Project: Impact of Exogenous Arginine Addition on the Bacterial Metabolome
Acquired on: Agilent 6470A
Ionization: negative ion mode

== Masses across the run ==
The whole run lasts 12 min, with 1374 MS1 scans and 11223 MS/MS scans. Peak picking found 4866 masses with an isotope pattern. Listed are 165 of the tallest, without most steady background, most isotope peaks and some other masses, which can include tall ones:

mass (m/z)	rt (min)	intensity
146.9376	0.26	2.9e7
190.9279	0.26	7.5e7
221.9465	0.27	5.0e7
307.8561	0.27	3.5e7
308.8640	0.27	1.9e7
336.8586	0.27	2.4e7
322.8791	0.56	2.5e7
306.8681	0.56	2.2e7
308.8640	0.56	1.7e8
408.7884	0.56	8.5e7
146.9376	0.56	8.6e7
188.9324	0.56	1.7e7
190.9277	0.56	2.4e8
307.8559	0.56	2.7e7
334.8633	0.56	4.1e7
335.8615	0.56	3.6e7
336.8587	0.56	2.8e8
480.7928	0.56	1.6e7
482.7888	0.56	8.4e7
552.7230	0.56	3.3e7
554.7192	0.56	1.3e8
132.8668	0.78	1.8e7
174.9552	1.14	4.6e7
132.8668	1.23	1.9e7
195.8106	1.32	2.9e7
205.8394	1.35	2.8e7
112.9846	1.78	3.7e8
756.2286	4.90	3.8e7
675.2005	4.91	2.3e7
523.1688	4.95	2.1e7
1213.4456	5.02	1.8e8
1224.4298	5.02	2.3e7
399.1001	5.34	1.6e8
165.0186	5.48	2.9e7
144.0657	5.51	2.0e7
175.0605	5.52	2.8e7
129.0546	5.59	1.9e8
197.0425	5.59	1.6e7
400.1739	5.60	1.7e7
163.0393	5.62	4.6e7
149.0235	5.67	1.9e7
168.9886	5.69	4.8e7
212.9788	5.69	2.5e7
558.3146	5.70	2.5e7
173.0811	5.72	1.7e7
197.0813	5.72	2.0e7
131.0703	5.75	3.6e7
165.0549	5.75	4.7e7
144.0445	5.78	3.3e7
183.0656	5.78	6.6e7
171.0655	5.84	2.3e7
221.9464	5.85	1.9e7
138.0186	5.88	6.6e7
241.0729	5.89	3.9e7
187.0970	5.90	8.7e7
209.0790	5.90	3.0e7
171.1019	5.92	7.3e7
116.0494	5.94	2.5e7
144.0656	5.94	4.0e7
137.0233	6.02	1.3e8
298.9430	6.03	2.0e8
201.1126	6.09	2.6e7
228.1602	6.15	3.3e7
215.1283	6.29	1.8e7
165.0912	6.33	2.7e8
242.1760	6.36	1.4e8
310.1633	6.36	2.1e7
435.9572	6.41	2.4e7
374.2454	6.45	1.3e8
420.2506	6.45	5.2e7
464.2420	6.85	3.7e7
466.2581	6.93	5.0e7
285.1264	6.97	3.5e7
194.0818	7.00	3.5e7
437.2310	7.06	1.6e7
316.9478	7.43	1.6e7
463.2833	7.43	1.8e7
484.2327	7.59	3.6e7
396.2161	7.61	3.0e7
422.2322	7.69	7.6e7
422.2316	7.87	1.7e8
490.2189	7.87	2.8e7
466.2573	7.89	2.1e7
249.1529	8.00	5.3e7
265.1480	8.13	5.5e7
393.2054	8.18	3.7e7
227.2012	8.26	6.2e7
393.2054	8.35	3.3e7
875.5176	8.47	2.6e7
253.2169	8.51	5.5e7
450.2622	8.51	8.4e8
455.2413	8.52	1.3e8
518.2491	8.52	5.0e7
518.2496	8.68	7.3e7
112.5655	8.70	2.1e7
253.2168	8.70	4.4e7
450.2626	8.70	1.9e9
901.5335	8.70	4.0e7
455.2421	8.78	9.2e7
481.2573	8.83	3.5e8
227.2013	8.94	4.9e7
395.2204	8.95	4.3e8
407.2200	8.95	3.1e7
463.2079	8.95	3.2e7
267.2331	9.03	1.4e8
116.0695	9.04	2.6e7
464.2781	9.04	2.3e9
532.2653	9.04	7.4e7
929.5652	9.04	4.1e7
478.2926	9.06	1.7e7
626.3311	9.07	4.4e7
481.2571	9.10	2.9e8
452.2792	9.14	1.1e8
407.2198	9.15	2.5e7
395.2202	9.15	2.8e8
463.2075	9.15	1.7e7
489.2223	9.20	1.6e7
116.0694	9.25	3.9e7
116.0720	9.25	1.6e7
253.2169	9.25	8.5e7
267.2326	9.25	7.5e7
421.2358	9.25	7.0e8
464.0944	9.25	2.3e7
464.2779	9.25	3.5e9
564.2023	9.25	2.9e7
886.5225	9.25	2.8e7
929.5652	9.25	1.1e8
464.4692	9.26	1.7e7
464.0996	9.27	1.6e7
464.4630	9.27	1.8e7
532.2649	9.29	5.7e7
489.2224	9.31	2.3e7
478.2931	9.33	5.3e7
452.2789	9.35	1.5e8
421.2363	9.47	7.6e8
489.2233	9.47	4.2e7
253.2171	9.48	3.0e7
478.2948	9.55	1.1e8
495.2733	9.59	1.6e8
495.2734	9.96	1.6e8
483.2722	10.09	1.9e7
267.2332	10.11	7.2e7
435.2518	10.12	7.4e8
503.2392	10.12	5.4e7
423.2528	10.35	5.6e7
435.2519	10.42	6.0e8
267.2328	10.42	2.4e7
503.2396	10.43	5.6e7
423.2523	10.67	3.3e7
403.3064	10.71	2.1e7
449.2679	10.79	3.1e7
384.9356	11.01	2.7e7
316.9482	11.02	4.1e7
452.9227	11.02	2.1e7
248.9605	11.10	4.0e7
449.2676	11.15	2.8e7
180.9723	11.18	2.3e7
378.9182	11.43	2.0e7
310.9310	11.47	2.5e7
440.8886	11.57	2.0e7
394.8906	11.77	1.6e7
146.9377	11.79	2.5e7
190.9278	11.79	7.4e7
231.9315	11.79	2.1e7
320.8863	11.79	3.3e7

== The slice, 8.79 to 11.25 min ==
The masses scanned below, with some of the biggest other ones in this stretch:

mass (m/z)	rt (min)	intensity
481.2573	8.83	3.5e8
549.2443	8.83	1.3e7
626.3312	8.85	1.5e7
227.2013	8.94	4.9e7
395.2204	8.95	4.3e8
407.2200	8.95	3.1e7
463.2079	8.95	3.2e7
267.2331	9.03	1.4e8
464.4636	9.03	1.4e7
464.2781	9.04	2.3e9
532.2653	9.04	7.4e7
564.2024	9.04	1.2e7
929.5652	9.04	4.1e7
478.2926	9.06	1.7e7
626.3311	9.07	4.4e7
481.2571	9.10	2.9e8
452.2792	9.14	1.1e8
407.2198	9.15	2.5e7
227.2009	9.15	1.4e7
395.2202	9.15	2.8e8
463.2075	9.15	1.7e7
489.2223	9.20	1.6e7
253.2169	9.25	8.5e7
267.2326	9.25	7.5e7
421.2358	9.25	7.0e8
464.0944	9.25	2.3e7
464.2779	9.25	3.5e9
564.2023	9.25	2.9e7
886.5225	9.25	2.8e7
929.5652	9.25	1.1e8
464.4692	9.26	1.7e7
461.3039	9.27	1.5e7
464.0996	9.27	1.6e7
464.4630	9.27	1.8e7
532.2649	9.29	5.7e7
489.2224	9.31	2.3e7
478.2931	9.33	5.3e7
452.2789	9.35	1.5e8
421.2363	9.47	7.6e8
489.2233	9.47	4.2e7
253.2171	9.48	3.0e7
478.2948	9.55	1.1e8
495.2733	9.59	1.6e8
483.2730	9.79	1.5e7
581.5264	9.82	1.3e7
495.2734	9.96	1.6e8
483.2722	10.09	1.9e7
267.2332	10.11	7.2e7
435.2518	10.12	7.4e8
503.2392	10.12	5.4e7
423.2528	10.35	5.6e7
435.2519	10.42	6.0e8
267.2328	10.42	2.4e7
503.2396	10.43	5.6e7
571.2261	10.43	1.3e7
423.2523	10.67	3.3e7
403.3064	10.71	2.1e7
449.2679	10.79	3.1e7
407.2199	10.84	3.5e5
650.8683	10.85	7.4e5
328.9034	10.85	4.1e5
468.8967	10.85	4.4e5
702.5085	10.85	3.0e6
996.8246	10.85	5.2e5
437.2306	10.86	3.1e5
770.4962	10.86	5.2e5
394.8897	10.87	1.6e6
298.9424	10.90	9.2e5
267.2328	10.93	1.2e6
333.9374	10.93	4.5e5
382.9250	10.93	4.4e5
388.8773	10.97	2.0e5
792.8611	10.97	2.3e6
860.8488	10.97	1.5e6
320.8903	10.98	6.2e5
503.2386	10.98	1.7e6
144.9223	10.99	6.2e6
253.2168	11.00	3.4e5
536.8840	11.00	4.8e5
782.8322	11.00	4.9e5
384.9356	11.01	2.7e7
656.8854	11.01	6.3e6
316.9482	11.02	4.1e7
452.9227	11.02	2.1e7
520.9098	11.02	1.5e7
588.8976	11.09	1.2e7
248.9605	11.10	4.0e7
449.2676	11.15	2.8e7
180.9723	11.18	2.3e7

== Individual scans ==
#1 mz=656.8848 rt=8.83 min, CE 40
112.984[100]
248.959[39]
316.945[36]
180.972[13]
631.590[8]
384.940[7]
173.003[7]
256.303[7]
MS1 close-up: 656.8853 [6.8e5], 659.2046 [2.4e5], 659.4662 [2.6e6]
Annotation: Likely inorganic or metal-containing ion. (p = 0.80)

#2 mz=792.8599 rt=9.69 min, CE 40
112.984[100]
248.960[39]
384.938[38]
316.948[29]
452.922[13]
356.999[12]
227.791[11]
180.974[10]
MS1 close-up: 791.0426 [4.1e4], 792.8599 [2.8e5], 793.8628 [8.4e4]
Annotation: Probably not a sample metabolite as such: salt cluster ion, C12H8O20F6Na9-. (p = 0.64)

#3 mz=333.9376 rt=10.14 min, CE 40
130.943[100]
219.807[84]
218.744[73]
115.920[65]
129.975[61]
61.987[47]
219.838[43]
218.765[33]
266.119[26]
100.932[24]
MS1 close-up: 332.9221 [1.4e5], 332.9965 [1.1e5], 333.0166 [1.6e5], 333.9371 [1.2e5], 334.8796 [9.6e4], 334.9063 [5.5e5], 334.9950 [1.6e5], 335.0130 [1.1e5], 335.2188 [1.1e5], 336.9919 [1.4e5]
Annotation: Likely inorganic or metal-containing ion. (p = 0.80)

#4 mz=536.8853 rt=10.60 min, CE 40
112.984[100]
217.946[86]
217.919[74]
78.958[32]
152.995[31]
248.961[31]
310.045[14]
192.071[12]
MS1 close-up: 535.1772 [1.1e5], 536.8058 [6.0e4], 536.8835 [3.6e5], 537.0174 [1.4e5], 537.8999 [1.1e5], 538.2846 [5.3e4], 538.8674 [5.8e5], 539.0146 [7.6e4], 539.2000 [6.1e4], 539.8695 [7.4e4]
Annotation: Likely inorganic or metal-containing ion. (p = 0.80)

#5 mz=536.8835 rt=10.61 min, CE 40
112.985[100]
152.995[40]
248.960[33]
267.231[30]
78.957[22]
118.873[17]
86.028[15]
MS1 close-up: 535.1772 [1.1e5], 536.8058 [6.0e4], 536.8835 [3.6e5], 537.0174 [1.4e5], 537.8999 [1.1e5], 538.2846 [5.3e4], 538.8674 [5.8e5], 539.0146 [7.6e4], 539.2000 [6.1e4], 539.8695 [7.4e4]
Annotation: Likely inorganic or metal-containing ion. (p = 0.80)

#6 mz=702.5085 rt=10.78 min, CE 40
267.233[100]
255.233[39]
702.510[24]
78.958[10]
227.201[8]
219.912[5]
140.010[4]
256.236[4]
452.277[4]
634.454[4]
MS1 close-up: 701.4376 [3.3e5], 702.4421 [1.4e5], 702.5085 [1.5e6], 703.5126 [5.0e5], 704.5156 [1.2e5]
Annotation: [M-H]- of PE 16:0_17:1, C38H74NO8P (rule-based lipid annotation).
Peaks:
78.958 O3P-
140.010 C2H7NO4P-
227.201 C14H27O2-
255.233 C16H31O2-
267.233 C17H31O2-
702.510 C38H73NO8P- (precursor)

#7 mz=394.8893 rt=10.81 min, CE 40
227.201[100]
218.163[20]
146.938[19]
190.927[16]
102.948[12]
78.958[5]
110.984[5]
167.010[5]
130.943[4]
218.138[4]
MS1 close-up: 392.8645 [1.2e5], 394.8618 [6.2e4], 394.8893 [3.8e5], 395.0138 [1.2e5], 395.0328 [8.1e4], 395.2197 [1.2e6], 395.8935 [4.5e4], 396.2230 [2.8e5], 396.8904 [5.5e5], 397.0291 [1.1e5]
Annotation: Likely inorganic or metal-containing ion. This scan alone may not settle the call. (p = 0.78) The spectrum may be mixed.

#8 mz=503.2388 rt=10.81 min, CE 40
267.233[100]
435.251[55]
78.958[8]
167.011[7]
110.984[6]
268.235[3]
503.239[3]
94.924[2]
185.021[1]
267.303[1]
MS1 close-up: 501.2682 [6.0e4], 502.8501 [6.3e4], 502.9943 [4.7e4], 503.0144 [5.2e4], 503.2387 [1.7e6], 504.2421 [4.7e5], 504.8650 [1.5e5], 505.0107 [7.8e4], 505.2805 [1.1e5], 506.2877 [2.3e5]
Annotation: Probably LPA 18:1, C21H41O7P, as [M-H+HCOONa]-. This ion alone may not settle the call. (p = 0.73).
Peaks:
78.958 O3P-
267.233 C17H31O2-
503.239 C22H41NaO9P- (precursor)

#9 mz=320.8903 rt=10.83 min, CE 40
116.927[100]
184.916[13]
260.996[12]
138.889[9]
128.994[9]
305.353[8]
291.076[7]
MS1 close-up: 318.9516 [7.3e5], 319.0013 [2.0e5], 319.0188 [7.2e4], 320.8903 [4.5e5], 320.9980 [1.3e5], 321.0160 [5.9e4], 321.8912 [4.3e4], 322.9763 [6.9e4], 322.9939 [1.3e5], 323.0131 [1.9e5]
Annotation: Likely inorganic or metal-containing ion. This scan alone may not settle the call. (p = 0.78)

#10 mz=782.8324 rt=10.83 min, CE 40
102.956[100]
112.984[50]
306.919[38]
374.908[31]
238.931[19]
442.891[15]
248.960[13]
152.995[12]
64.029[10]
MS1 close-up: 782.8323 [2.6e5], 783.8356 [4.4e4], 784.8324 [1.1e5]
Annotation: Probably not a sample metabolite as such: salt cluster ion, C11H11O22ClNa11-. (p = 0.78)

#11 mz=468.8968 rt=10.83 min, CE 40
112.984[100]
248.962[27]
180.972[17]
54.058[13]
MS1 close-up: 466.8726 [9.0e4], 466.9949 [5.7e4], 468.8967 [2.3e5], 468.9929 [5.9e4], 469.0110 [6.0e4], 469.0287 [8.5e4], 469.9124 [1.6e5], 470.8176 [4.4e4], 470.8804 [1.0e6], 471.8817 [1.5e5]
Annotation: Probably not a sample metabolite as such: salt cluster ion, C7H3O10F6Na3K-. (p = 0.67)

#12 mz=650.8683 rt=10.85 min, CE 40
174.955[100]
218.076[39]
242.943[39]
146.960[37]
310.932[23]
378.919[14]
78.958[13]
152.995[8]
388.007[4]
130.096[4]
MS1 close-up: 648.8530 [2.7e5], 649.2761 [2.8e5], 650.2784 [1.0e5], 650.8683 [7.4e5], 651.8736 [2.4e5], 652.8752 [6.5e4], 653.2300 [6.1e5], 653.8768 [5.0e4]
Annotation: Likely inorganic or metal-containing ion. (p = 0.80)

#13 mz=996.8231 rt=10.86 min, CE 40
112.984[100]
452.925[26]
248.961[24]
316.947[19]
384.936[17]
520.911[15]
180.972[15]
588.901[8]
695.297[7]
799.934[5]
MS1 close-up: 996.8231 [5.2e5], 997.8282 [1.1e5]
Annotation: Probably not a sample metabolite as such: salt cluster ion, C15H11O26F6Na12-. (p = 0.84)

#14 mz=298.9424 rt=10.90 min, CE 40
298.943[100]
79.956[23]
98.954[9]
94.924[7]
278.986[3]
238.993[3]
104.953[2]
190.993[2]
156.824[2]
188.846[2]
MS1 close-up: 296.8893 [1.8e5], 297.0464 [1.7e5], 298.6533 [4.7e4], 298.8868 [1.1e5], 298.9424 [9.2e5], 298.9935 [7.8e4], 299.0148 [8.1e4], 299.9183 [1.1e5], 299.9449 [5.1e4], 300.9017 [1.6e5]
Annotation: Likely inorganic or metal-containing ion. (p = 0.80)

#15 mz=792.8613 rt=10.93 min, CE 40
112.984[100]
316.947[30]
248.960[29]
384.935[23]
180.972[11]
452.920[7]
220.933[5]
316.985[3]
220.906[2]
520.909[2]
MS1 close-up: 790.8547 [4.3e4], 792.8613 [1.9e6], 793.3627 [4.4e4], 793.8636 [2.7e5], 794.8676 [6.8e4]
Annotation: Probably not a sample metabolite as such: salt cluster ion, C12H8O20F6Na9-. (p = 0.64)

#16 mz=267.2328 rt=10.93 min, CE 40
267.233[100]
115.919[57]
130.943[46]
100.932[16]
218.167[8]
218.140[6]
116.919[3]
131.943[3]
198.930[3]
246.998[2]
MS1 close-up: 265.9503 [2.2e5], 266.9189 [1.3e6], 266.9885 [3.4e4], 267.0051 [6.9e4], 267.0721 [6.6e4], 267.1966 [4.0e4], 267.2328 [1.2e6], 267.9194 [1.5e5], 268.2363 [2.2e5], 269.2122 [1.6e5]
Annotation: Ion formula C17H31O2-; adduct and structure open. May be an in-source fragment. Some main peaks are unassigned, so the spectrum may be mixed. The spectrum may be mixed.

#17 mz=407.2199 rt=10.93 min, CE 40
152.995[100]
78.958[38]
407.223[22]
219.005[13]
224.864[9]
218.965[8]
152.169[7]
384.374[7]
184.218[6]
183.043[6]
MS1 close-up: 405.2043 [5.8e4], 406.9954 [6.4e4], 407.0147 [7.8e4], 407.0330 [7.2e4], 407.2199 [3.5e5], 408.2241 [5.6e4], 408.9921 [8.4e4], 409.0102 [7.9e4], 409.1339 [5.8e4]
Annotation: A weak lead: LPA 16:1, C19H37O7P, [M-H]-. (p = 0.62).
Peaks:
78.958 O3P-
152.995 C3H6O5P-

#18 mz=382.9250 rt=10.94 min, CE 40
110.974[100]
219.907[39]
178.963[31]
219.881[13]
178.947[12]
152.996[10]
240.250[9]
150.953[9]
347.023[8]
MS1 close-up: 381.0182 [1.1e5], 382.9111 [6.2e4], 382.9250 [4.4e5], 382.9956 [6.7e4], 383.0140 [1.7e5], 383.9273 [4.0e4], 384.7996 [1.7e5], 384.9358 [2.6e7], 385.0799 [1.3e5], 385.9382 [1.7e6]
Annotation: Likely inorganic or metal-containing ion. (p = 0.80)

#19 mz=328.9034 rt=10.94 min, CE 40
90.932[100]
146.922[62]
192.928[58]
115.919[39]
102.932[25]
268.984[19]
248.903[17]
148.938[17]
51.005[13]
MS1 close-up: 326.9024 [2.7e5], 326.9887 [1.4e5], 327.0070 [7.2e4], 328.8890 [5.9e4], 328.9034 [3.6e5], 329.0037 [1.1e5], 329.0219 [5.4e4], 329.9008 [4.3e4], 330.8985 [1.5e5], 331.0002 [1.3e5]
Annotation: Likely inorganic or metal-containing ion. (p = 0.80)

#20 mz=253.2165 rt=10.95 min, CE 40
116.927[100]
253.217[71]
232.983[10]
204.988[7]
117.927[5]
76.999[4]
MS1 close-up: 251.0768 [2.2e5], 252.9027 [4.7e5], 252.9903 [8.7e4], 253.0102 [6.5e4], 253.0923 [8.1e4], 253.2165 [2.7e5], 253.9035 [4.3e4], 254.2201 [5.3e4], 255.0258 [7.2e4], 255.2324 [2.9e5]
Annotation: Ion formula C16H29O2-; adduct and structure open. May be an in-source fragment. Some main peaks are unassigned, so the spectrum may be mixed. The spectrum may be mixed.

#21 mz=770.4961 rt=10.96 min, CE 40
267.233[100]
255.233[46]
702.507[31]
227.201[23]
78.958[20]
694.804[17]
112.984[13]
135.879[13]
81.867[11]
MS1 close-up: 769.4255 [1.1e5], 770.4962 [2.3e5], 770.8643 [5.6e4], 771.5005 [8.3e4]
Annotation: Comes out with scan 6, and together they fit one molecule, C38H74NO8P, as [M-H]- there and [M-H+HCOONa]- here. From this scan alone: Best ion formula, uncertain: C41H73NO10P-. (p = 0.59).
Peaks:
78.958 O3P-
227.201 C14H27O2-
255.233 C16H31O2-
267.233 C17H31O2-

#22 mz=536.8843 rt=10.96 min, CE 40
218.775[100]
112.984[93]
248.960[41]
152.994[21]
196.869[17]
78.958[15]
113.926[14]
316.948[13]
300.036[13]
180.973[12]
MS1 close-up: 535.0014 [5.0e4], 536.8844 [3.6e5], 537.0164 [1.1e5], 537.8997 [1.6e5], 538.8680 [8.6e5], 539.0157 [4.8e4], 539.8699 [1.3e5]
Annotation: Likely inorganic or metal-containing ion. (p = 0.65)

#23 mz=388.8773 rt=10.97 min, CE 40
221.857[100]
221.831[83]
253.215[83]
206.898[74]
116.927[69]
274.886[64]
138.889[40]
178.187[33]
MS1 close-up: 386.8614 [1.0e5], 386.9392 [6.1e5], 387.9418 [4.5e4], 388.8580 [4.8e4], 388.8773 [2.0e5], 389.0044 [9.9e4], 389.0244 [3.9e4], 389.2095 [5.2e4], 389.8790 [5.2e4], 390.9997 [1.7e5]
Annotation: Likely inorganic or metal-containing ion. (p = 0.65) The spectrum may be mixed.

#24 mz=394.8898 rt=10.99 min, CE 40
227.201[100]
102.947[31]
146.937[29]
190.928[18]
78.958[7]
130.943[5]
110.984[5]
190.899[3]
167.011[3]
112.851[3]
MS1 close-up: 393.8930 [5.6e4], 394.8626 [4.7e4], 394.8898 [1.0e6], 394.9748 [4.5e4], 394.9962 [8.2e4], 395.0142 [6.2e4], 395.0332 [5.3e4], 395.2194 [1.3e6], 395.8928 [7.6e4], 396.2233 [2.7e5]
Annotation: Likely inorganic or metal-containing ion. This scan alone may not settle the call. (p = 0.78) The spectrum may be mixed.

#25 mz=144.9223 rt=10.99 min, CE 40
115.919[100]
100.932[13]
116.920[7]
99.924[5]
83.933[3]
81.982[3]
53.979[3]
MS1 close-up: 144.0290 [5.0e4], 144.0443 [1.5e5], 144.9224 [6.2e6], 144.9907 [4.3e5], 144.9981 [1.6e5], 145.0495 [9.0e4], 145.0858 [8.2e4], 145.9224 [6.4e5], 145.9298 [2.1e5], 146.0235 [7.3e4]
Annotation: Probably not a sample metabolite as such: iron adduct ion, FeC2HO4-. (p = 0.96)

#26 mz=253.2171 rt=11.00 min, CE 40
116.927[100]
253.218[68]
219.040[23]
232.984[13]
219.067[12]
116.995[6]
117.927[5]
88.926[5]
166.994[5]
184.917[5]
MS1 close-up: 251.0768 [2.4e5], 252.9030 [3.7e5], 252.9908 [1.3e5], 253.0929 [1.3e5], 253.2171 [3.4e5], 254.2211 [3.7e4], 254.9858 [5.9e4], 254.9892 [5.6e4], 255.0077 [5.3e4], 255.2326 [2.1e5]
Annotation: Ion formula C16H29O2-; adduct and structure open. May be an in-source fragment. Some main peaks are unassigned, so the spectrum may be mixed. The spectrum may be mixed.

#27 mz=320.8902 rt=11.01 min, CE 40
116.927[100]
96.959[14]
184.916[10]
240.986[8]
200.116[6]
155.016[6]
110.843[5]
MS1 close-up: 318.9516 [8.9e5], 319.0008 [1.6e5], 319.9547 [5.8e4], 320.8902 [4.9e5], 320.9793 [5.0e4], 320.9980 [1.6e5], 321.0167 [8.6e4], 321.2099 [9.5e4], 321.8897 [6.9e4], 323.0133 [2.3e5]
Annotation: Likely inorganic or metal-containing ion. (p = 0.80)

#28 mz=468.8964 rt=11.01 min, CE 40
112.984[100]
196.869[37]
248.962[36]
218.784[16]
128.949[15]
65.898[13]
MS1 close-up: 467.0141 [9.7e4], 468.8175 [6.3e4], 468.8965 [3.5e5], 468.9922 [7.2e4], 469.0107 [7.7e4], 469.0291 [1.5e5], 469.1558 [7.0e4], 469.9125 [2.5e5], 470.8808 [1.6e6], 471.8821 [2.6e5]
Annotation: Likely inorganic or metal-containing ion. (p = 0.65) The spectrum may be mixed.

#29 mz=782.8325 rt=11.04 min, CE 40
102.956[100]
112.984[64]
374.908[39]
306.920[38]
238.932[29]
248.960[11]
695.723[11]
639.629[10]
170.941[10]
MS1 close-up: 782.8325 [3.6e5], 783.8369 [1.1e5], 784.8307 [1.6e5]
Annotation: Probably not a sample metabolite as such: salt cluster ion, C11H11O22ClNa11-. (p = 0.78)

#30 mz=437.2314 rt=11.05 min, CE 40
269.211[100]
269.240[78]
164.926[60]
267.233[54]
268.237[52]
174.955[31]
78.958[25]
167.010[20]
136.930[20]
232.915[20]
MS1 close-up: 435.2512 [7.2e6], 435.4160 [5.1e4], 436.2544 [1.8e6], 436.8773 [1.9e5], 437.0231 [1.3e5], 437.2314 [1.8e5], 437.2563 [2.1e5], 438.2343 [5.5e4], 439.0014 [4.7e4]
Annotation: Best ion formula, uncertain: C20H38O8P-. This ion alone may not settle the call. (p = 0.77) The spectrum may be mixed.
Peaks:
78.958 O3P-
167.010 C4H8O5P-
267.233 C17H31O2-
269.211 C16H29O3-

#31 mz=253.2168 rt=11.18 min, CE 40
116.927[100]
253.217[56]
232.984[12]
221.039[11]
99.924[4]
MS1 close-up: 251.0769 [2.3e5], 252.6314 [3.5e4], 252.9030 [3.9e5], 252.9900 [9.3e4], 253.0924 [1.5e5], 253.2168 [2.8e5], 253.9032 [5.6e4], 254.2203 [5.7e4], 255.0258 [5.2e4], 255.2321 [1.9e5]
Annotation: Best ion formula, uncertain: C16H29O2-. This scan alone may not settle the call. Some main peaks are unassigned, so the spectrum may be mixed. The spectrum may be mixed.

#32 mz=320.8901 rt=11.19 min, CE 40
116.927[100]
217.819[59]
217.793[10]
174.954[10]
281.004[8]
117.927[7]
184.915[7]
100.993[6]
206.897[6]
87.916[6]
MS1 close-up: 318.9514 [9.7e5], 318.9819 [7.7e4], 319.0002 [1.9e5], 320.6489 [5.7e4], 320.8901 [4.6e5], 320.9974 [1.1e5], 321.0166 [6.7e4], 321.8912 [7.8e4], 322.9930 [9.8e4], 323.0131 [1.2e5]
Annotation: Likely inorganic or metal-containing ion. (p = 0.65)

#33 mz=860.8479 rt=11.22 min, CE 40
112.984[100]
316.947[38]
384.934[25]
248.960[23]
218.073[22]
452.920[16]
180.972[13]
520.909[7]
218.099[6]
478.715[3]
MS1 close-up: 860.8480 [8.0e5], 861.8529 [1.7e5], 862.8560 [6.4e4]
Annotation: Probably not a sample metabolite as such: salt cluster ion, C13H9O22F6Na10-. (p = 0.63)

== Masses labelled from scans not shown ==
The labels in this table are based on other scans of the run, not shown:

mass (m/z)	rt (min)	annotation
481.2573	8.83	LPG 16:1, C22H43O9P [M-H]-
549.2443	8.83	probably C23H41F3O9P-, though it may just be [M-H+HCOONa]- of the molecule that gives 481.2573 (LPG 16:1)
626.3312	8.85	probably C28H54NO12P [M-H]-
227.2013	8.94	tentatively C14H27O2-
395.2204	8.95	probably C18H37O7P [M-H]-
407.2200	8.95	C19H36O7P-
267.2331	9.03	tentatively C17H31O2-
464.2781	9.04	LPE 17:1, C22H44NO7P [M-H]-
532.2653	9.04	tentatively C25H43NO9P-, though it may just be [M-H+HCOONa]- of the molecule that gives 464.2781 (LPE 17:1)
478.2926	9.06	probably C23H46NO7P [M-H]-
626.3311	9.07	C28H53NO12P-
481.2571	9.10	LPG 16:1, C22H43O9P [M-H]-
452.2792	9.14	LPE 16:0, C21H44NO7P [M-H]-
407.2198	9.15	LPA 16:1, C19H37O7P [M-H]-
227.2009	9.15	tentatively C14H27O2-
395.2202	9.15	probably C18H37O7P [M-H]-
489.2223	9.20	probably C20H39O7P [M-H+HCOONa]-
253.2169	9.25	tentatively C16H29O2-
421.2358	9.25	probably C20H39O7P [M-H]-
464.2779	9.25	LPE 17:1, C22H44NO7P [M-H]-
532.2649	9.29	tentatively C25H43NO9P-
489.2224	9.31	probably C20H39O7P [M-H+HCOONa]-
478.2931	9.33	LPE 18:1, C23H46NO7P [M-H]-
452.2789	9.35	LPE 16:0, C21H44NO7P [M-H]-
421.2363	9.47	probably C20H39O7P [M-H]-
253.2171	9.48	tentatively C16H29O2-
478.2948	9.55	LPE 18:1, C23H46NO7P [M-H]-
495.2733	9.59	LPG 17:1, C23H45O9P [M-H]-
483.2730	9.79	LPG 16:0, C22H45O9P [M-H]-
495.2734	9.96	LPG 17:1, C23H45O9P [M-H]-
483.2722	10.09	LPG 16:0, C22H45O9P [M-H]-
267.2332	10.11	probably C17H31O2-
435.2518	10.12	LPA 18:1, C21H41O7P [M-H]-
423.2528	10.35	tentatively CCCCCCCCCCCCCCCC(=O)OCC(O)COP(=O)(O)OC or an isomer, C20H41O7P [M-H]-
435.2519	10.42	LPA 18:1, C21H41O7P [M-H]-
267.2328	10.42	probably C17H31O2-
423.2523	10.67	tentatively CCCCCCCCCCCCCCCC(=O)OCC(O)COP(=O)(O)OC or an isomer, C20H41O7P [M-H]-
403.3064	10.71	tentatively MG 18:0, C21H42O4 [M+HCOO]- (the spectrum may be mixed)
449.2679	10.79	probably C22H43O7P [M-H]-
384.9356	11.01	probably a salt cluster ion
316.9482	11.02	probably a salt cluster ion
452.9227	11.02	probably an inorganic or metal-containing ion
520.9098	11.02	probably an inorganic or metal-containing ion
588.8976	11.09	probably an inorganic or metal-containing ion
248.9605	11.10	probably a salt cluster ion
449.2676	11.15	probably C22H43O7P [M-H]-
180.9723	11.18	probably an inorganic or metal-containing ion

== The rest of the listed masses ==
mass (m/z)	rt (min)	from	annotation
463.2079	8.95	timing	probably [M-H+HCOONa]- of the molecule that gives 395.2204 (C18H37O7P)
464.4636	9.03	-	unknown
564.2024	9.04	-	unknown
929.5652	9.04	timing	probably [2M-H]- of the molecule that gives 464.2781 (LPE 17:1)
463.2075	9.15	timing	probably [M-H+HCOONa]- of the molecule that gives 395.2202 (C18H37O7P)
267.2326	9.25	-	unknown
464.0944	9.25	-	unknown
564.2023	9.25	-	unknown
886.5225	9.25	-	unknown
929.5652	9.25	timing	probably [2M-H]- of the molecule that gives 464.2779 (LPE 17:1)
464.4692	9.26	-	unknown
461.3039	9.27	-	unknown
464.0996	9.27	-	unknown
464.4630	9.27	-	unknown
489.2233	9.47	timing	probably [M-H+HCOONa]- of the molecule that gives 421.2363 (C20H39O7P)
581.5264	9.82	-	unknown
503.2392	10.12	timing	probably [M-H+HCOONa]- of the molecule that gives 435.2518 (LPA 18:1)
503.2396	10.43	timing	probably [M-H+HCOONa]- of the molecule that gives 435.2519 (LPA 18:1)
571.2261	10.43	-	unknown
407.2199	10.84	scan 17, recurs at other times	tentatively LPA 16:1, C19H37O7P [M-H]- (perhaps background, or a peak's tail)
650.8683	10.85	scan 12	probably an inorganic or metal-containing ion
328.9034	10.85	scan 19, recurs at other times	probably an inorganic or metal-containing ion (perhaps background, or a peak's tail)
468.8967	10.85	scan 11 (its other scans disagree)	probably a salt cluster ion
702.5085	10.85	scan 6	PE 16:0_17:1, C38H74NO8P [M-H]-
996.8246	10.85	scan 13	probably a salt cluster ion
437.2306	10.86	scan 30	tentatively C20H38O8P- (the spectrum may be mixed)
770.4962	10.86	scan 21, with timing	tentatively C41H73NO10P-, though it may just be [M-H+HCOONa]- of the molecule that gives 702.5085 (PE 16:0_17:1)
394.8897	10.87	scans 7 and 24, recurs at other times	probably an inorganic or metal-containing ion (perhaps background, or a peak's tail)
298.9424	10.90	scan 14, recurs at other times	probably an inorganic or metal-containing ion (perhaps background, or a peak's tail)
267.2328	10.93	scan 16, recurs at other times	probably C17H31O2- (the spectrum may be mixed) (perhaps background, or a peak's tail)
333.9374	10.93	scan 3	probably an inorganic or metal-containing ion
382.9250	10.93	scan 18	probably an inorganic or metal-containing ion
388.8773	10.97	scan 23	probably an inorganic or metal-containing ion
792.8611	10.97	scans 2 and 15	probably a salt cluster ion
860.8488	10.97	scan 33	probably a salt cluster ion
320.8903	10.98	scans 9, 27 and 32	probably an inorganic or metal-containing ion
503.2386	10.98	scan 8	likely LPA 18:1, C21H41O7P [M-H+HCOONa]-
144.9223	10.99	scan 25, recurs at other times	probably an iron adduct ion (perhaps background, or a peak's tail)
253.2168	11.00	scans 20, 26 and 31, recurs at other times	probably C16H29O2- (the spectrum may be mixed) (perhaps background, or a peak's tail)
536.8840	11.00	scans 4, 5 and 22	probably an inorganic or metal-containing ion
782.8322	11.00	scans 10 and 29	probably a salt cluster ion
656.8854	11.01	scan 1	probably an inorganic or metal-containing ion

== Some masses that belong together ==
- At 8.95 min, 2 masses probably come from one molecule, C18H37O7P: 395.2204 [M-H]- and 463.2079 [M-H+HCOONa]-.
- At 9.04 min, 2 masses probably come from one molecule, LPE 17:1 (C22H44NO7P): 464.2781 [M-H]- and 929.5652 [2M-H]-.
- At 9.15 min, 2 masses probably come from one molecule, C18H37O7P: 395.2202 [M-H]- and 463.2075 [M-H+HCOONa]-.
- At 9.25 min, 2 masses probably come from one molecule, LPE 17:1 (C22H44NO7P): 464.2779 [M-H]- and 929.5652 [2M-H]-.
- At 9.47 min, 2 masses probably come from one molecule, C20H39O7P: 421.2363 [M-H]- and 489.2233 [M-H+HCOONa]-.
- At 10.12 min, 2 masses probably come from one molecule, LPA 18:1 (C21H41O7P): 435.2518 [M-H]- and 503.2392 [M-H+HCOONa]-.
- At 10.42 min, 2 masses probably come from one molecule, LPA 18:1 (C21H41O7P): 435.2519 [M-H]- and 503.2396 [M-H+HCOONa]-.